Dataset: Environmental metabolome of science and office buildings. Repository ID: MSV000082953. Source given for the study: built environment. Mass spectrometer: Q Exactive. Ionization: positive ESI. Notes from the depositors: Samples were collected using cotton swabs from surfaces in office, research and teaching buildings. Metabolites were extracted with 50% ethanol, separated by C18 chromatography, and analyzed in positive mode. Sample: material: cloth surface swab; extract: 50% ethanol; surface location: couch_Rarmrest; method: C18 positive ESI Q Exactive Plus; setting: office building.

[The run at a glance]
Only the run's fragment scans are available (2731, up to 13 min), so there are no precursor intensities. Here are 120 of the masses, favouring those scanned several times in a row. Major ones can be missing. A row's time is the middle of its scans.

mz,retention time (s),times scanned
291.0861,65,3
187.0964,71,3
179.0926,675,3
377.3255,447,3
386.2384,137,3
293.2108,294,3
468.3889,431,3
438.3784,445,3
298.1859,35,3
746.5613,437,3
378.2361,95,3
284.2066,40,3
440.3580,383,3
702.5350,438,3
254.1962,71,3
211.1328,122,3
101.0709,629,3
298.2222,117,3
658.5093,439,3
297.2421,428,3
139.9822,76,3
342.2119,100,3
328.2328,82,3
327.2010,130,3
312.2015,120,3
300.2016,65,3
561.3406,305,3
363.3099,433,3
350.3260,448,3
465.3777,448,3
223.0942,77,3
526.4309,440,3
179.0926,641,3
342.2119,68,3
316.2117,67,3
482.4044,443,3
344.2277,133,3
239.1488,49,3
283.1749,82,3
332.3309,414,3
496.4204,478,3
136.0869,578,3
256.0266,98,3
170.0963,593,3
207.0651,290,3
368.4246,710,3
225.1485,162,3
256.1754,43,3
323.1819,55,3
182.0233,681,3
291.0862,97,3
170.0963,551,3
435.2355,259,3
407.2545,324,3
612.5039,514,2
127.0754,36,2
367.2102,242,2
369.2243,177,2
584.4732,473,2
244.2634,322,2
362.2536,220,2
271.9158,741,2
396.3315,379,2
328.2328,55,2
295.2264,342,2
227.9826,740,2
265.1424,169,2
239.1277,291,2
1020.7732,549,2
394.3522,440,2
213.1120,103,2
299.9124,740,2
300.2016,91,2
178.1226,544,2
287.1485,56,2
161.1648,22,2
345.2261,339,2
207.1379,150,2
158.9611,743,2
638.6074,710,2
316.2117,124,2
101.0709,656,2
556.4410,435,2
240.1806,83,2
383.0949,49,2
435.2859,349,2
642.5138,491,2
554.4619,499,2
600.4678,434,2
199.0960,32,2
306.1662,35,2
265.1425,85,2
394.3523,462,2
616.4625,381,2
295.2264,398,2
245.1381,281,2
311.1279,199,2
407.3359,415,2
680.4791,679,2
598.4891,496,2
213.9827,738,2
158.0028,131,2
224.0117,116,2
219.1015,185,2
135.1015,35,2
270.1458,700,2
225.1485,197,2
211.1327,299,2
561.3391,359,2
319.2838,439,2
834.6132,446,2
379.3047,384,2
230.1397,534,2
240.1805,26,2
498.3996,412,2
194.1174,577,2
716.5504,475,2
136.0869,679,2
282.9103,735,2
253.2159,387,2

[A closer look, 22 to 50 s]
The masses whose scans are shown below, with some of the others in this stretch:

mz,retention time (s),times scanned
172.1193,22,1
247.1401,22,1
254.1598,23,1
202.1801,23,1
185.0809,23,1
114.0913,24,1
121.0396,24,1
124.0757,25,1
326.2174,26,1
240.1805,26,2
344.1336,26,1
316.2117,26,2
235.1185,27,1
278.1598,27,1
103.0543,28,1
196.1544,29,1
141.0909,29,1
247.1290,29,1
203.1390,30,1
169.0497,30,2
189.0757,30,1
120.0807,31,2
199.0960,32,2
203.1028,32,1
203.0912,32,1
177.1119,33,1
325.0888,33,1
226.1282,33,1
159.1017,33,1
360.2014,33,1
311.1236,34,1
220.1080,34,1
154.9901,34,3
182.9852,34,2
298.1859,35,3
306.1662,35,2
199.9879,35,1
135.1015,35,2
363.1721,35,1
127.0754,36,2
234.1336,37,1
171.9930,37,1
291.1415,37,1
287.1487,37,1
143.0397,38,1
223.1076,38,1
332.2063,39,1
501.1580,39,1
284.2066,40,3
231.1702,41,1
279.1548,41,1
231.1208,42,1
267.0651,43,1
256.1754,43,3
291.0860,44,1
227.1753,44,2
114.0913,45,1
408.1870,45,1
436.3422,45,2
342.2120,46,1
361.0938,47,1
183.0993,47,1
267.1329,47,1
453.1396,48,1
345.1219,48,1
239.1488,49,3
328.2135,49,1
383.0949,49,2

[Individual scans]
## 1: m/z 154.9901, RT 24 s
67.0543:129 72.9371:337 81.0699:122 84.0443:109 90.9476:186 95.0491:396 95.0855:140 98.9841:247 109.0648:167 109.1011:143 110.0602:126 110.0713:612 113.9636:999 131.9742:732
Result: Probably not a sample metabolite as such: iron adduct ion, FeC4H7N2O+. Estimated probability 0.89.

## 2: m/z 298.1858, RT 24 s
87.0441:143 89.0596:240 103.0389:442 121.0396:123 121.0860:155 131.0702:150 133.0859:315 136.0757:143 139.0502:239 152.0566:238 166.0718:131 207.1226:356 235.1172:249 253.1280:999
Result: C12H28NO7+; most likely C12H24O7 as [M+NH4]+. No structure assigned. This scan alone may not settle the call. Estimated probability 0.90.
Chance of each structure for C12H24O7 [M+NH4]+: CCOC(=O)COCCOCCOCCOCCO 0.43; something else 0.57
Peaks: 253.1280: C10H21O7+; 235.1172: C10H19O6+; 207.1226: C9H19O5+; 166.0718: C5H12NO5+; 133.0859: C6H13O3+; 131.0702: C6H11O3+; 121.0860: C5H13O3+; 103.0389: C4H7O3+; 89.0596: C4H9O2+; 87.0441: C4H7O2+

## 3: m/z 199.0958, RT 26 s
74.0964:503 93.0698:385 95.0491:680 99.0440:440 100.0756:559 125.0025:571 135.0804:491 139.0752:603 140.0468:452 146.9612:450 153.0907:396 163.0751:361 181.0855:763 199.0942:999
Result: Losses from the precursor: H2O to 181.0855, CH2O2 to 153.0907, C2H4O2 to 139.0752, CH2O2 + H2O to 135.0804. Low-mass fragments fit 135.0804 C9H11O+, 99.0440 C5H7O2+, 95.0491 C6H7O+, 93.0698 C7H9+. No formula scored well. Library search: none.

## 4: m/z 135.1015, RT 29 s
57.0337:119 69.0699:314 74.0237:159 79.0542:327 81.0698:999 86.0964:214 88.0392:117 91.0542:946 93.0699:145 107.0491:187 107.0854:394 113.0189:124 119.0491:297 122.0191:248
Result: Losses from the precursor: 3 H2O to 81.0698. Low-mass fragments fit 86.0964 C5H12N+, 69.0699 C5H9+. No formula scored well. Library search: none.

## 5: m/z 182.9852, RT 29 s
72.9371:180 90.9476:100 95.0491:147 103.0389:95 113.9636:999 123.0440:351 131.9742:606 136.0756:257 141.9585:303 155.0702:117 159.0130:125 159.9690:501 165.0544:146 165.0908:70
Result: Probably not a sample metabolite as such: iron adduct ion, FeC5H7N2O2+. Estimated probability 0.88.

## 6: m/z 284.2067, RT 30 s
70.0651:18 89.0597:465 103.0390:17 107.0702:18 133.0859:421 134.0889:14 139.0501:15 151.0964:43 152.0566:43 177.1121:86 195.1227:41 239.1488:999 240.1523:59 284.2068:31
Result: Tentatively 3,6,9,12,15-Pentaoxaheptadecan-1-ol, CCOCCOCCOCCOCCOCCO (C12H26O6, [M+NH4]+). Estimated probability 0.55. Class: Organooxygen compounds.
Chance of each structure for C12H26O6 [M+NH4]+: 3,6,9,12,15-Pentaoxaheptadecan-1-ol, CCOCCOCCOCCOCCOCCO 0.55; something else 0.45
Peaks: 284.2068: C12H30NO6+ precursor; 239.1488: C10H23O6+; 195.1227: C8H19O5+; 151.0964: C6H15O4+; 133.0859: C6H13O3+; 89.0597: C4H9O2+

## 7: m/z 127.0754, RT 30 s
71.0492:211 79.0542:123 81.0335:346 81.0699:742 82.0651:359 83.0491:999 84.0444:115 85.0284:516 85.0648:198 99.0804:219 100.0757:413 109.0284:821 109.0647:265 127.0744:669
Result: C7H11O2+; most likely C7H10O2 as [M+H]+. No structure assigned. Estimated probability 0.80.
Peaks: 127.0744: C7H11O2+ precursor; 109.0647: C7H9O+; 99.0804: C6H11O+; 85.0648: C5H9O+; 85.0284: C4H5O2+; 83.0491: C5H7O+; 81.0699: C6H9+; 81.0335: C5H5O+; 79.0542: C6H7+; 71.0492: C4H7O+

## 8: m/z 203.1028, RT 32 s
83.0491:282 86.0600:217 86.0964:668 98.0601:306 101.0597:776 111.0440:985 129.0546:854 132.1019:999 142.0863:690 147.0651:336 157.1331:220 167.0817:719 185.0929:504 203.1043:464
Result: The ion is C8H15N2O4+. Estimated probability 0.97.
Peaks: 203.1043: C8H15N2O4+ precursor; 167.0817: C8H11N2O2+; 147.0651: C6H11O4+; 142.0863: C7H12NO2+; 132.1019: C6H14NO2+; 129.0546: C6H9O3+; 111.0440: C6H7O2+; 101.0597: C5H9O2+; 98.0601: C5H8NO+; 86.0964: C5H12N+; 86.0600: C4H8NO+; 83.0491: C5H7O+

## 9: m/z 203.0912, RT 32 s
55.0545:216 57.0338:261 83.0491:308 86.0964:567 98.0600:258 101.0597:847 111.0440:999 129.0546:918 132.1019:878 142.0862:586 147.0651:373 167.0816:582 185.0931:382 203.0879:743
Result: Losses from the precursor: C6H10O4 to 57.0338. Low-mass fragments fit 147.0651 C6H11O4+, 142.0862 C7H12NO2+, 129.0546 C6H9O3+, 111.0440 C6H7O2+, 101.0597 C5H9O2+, 98.0600 C5H8NO+, 83.0491 C5H7O+, 57.0338 C3H5O+, 55.0545 C4H7+. No formula scored well. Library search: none.

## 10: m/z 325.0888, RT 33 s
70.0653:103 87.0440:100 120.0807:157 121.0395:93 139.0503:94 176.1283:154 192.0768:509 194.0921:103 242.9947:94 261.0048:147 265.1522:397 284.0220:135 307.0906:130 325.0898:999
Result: Low-mass fragments fit 139.0503 C6H7N2O2+, 120.0807 C8H10N+, 87.0440 C4H7O2+, 70.0653 C4H8N+. No formula scored well. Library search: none.

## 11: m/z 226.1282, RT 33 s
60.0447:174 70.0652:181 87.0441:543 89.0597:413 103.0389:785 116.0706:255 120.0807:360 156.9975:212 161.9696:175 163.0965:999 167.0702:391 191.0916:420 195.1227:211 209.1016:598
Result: Ion formula probably C8H20NO6+. Estimated probability 0.88.
Peaks: 209.1016: C8H17O6+; 191.0916: C8H15O5+; 163.0965: C7H15O4+; 116.0706: C5H10NO2+; 103.0389: C4H7O3+; 89.0597: C4H9O2+; 87.0441: C4H7O2+; 70.0652: C4H8N+; 60.0447: C2H6NO+

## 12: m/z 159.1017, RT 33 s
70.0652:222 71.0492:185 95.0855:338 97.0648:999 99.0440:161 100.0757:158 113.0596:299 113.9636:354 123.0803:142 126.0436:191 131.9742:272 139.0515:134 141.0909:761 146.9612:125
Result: Losses from the precursor: H2O to 141.0909, 2 H2O to 123.0803, C2H6O to 113.0596, CH2O2 + H2O to 95.0855. Low-mass fragments fit 141.0909 C8H13O2+, 113.0596 C6H9O2+, 100.0757 C5H10NO+, 99.0440 C5H7O2+, 97.0648 C6H9O+, 95.0855 C7H11+, 71.0492 C4H7O+. No formula scored well. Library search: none.

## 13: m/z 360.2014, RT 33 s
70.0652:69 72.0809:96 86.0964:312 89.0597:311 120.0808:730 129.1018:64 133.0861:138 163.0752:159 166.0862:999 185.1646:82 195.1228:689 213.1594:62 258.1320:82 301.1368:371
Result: Formula candidates: C17H30NO7+, score 0.61. Assuming C17H30NO7+: assigned ions: 195.1228 C8H19O5+, 166.0862 C9H12NO2+, 163.0752 C10H11O2+, 133.0861 C6H13O3+, 89.0597 C4H9O2+. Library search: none.

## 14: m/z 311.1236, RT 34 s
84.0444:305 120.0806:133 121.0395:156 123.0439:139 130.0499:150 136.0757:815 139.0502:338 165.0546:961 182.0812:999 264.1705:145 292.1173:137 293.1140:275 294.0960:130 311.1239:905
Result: Formula C14H18N2O6, ion [M+H]+. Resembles Glutamyltyrosine (O=C(O)C(N)CCC(O)=NC(Cc1ccc(O)cc1)C(=O)O) but not peak for peak; possibly an isomer. (Carboxylic acids and derivatives).
Peaks: 311.1239: C14H19N2O6+ precursor; 294.0960: C14H16NO6+; 182.0812: C9H12NO3+; 165.0546: C9H9O3+; 136.0757: C8H10NO+; 130.0499: C5H8NO3+; 123.0439: C7H7O2+; 84.0444: C4H6NO+

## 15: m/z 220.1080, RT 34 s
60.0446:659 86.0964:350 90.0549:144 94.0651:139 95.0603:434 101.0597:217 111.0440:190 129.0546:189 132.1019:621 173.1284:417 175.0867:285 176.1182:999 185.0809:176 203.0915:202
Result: C11H14N3O2+; most likely C11H13N3O2 as [M+H]+. No structure assigned. Estimated probability 0.74.
Peaks: 176.1182: C10H14N3+; 175.0867: C10H11N2O+; 111.0440: C6H7O2+; 101.0597: C5H9O2+; 95.0603: C5H7N2+; 94.0651: C6H8N+; 90.0549: C3H8NO2+; 60.0446: C2H6NO+

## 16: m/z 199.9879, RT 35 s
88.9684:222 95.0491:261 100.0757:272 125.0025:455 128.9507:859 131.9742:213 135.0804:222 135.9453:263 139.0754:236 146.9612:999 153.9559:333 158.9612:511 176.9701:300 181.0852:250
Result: Probably not a sample metabolite as such: iron adduct ion, FeC5H8N2O3+. Estimated probability 0.95.

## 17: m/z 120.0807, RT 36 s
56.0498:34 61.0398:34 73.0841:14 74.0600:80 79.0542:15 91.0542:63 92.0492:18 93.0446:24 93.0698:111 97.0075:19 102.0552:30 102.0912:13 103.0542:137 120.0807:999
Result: The ion is C8H10N+. Estimated probability 1.00.
Peaks: 120.0807: C8H10N+ precursor; 103.0542: C8H7+; 93.0698: C7H9+; 92.0492: C6H6N+; 91.0542: C7H7+; 79.0542: C6H7+; 56.0498: C3H6N+

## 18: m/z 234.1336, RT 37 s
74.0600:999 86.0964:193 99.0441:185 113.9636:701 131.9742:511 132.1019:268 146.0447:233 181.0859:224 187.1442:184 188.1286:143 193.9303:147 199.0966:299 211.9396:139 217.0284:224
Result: Ion formula probably C10H20NO5+. Estimated probability 0.81.
Peaks: 199.0966: C10H15O4+; 188.1286: C9H18NO3+; 181.0859: C10H13O3+; 99.0441: C5H7O2+

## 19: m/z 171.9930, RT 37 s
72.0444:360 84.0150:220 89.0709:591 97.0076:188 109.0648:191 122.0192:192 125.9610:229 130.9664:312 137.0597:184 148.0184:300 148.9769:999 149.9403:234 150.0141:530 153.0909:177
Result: Likely inorganic or metal-containing ion. This scan alone may not settle the call. Estimated probability 0.78.

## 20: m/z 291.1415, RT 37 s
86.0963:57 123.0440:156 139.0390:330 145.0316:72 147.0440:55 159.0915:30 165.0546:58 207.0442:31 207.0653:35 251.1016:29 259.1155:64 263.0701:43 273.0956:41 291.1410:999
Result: Losses from the precursor: CH4O to 259.1155. Low-mass fragments fit 123.0440 C7H7O2+, 86.0963 C5H12N+. No formula scored well. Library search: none.

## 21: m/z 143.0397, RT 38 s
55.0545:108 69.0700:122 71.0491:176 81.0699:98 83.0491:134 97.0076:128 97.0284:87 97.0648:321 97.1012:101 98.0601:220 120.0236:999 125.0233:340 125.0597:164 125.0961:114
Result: Low-mass fragments fit 98.0601 C5H8NO+, 97.0648 C6H9O+, 83.0491 C5H7O+, 81.0699 C6H9+, 71.0491 C4H7O+, 69.0700 C5H9+. No formula scored well. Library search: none.

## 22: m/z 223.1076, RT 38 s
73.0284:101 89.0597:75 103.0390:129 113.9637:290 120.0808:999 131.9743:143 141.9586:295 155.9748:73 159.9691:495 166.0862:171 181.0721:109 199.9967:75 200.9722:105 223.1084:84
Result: [M+H]+ of C11H14N2O3; probably Glycyl-phenylalanine, NCC(=O)NC(Cc1ccccc1)C(=O)O or a near isomer.

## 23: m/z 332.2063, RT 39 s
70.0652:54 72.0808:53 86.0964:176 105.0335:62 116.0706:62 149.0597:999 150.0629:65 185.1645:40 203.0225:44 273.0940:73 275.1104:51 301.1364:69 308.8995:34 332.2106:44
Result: C16H30NO6+; most likely C16H26O6 as [M+NH4]+. No structure assigned. This scan alone may not settle the call. Estimated probability 0.72.
Peaks: 149.0597: C9H9O2+; 105.0335: C7H5O+

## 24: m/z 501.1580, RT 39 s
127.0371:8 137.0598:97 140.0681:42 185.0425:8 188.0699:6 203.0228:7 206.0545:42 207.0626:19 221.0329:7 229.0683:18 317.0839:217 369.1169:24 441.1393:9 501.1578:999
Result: [M+Na]+ of C20H30O13; a weak lead is COc1cc(OC)c(OC2OC(COC3OCC(O)(CO)C3O)C(O)C(O)C2O)c(OC)c1 or something close to it. Estimated probability 0.51. Class: Organooxygen compounds.
Peaks: 501.1578: C20H30NaO13+ precursor; 441.1393: C20H25O11+; 369.1169: C17H21O9+; 317.0839: C11H18NaO9+; 229.0683: C8H14NaO6+; 207.0626: C9H12NaO4+; 206.0545: C9H11NaO4+•; 137.0598: C8H9O2+

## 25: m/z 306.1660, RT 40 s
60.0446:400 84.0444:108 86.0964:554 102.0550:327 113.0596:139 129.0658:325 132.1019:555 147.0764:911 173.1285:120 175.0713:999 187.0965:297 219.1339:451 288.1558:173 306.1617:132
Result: C12H24N3O6+; most likely C12H23N3O6 as [M+H]+. No structure assigned. Estimated probability 0.99. Class: Polypeptides.
Chance of each structure for C12H23N3O6 [M+H]+: Ser-Ser-Leu, CC(C)CC(NC(=O)C(CO)NC(=O)C(N)CO)C(=O)O 0.49; Ser-Ser-Ile, CCC(C)C(NC(=O)C(CO)NC(=O)C(N)CO)C(=O)O 0.10; something else 0.41
Peaks: 288.1558: C12H22N3O5+; 219.1339: C9H19N2O4+; 187.0965: C9H15O4+; 175.0713: C6H11N2O4+; 173.1285: C8H17N2O2+; 147.0764: C5H11N2O3+; 132.1019: C6H14NO2+; 129.0658: C5H9N2O2+; 113.0596: C6H9O2+; 102.0550: C4H8NO2+; 86.0964: C5H12N+; 84.0444: C4H6NO+; 60.0446: C2H6NO+

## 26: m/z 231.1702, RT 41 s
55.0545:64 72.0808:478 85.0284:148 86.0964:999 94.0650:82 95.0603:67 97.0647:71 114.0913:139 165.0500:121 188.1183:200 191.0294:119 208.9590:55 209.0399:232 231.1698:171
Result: C11H23N2O3+; most likely C11H22N2O3 as [M+H]+. No structure assigned. Estimated probability 0.88. Class: Carboxylic acids and derivatives.
Chance of each structure for C11H22N2O3 [M+H]+: Leucylvaline, CC(C)CC(N)C(=O)NC(C(=O)O)C(C)C 0.09; Valylleucine, CC(C)CC(NC(=O)C(N)C(C)C)C(=O)O 0.03; something else 0.88
Peaks: 231.1698: C11H23N2O3+ precursor; 114.0913: C6H12NO+; 97.0647: C6H9O+; 95.0603: C5H7N2+; 94.0650: C6H8N+; 86.0964: C5H12N+; 85.0284: C4H5O2+; 72.0808: C4H10N+; 55.0545: C4H7+

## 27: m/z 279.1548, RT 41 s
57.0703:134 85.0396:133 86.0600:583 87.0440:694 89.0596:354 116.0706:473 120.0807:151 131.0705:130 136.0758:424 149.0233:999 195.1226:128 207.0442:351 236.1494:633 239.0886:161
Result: Ion formula probably C11H23N2O6+. Estimated probability 0.79. Class: Carboxylic acids and derivatives. This scan alone may not settle the call.
Peaks: 236.1494: C10H22NO5+; 195.1226: C8H19O5+; 149.0233: C8H5O3+; 136.0758: C8H10NO+; 131.0705: C6H11O3+; 120.0807: C8H10N+; 116.0706: C5H10NO2+; 89.0596: C4H9O2+; 87.0440: C4H7O2+; 86.0600: C4H8NO+; 85.0396: C3H5N2O+; 57.0703: C4H9+

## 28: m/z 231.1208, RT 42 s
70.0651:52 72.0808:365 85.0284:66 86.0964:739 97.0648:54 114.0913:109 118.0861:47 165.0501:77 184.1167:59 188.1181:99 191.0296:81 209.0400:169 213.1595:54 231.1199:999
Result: Low-mass fragments fit 114.0913 C6H12NO+, 97.0648 C6H9O+, 86.0964 C5H12N+, 85.0284 C4H5O2+, 72.0808 C4H10N+, 70.0651 C4H8N+. No formula scored well. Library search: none.

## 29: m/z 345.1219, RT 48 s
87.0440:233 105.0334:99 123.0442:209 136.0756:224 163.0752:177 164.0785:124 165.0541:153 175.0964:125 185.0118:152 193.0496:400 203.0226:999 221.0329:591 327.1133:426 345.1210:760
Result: Low-mass fragments fit 136.0756 C8H10NO+, 123.0442 C7H7O2+, 87.0440 C4H7O2+. No formula scored well. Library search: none.

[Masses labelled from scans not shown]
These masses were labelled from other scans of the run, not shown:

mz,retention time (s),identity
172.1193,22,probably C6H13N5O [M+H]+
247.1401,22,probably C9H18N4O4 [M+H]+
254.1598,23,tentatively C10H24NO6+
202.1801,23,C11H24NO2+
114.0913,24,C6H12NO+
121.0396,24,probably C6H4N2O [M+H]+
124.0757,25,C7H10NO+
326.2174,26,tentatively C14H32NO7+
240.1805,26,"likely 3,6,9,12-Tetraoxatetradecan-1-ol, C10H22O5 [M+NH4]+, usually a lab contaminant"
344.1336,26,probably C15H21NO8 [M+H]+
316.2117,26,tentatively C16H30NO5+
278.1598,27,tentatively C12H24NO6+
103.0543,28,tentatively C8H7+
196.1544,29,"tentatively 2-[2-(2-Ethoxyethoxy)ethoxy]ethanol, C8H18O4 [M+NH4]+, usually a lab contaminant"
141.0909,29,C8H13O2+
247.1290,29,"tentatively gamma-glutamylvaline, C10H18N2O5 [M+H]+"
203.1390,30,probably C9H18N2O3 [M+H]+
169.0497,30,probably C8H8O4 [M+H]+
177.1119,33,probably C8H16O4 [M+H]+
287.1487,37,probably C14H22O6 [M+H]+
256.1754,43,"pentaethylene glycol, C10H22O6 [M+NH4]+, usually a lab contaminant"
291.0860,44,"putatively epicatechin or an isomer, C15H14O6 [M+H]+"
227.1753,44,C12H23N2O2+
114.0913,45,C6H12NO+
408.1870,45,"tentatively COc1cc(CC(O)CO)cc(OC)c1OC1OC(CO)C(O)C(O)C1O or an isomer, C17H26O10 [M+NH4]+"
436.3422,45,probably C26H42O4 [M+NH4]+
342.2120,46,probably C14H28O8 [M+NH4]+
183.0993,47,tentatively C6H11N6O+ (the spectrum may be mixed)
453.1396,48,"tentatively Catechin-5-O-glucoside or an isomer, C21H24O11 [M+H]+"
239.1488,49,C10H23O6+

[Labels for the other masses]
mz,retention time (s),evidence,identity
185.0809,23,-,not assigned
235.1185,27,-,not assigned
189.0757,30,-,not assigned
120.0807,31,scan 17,C8H10N+
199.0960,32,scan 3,not assigned
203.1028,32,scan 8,C8H15N2O4+
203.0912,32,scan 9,not assigned
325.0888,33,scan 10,not assigned
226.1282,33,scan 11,tentatively C8H20NO6+
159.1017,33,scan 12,not assigned
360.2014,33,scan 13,not assigned
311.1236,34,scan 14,"tentatively Glutamyltyrosine or an isomer, C14H18N2O6 [M+H]+"
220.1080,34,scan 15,probably C11H13N3O2 [M+H]+
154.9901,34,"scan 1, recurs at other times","probably an iron adduct ion (perhaps background, or a peak's tail)"
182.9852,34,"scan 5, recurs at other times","probably an iron adduct ion (perhaps background, or a peak's tail)"
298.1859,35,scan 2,probably C12H24O7 [M+NH4]+
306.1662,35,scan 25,probably C12H23N3O6 [M+H]+
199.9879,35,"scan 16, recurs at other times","probably an iron adduct ion (perhaps background, or a peak's tail)"
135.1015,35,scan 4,not assigned
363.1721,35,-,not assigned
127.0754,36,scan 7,probably C7H10O2 [M+H]+
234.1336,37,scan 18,tentatively C10H20NO5+
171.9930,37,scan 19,probably an inorganic or metal-containing ion
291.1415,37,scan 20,not assigned
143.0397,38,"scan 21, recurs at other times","not assigned (perhaps background, or a peak's tail)"
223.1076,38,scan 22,"likely Glycyl-phenylalanine or an isomer, C11H14N2O3 [M+H]+"
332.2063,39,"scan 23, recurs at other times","probably C16H26O6 [M+NH4]+ (perhaps background, or a peak's tail)"
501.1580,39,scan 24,"tentatively COc1cc(OC)c(OC2OC(COC3OCC(O)(CO)C3O)C(O)C(O)C2O)c(OC)c1 or an isomer, C20H30O13 [M+Na]+"
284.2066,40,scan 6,"tentatively 3,6,9,12,15-Pentaoxaheptadecan-1-ol, C12H26O6 [M+NH4]+, usually a lab contaminant"
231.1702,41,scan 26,probably C11H22N2O3 [M+H]+
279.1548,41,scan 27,tentatively C11H23N2O6+
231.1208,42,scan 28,not assigned
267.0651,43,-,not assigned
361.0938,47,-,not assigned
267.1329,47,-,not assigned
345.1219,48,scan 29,not assigned
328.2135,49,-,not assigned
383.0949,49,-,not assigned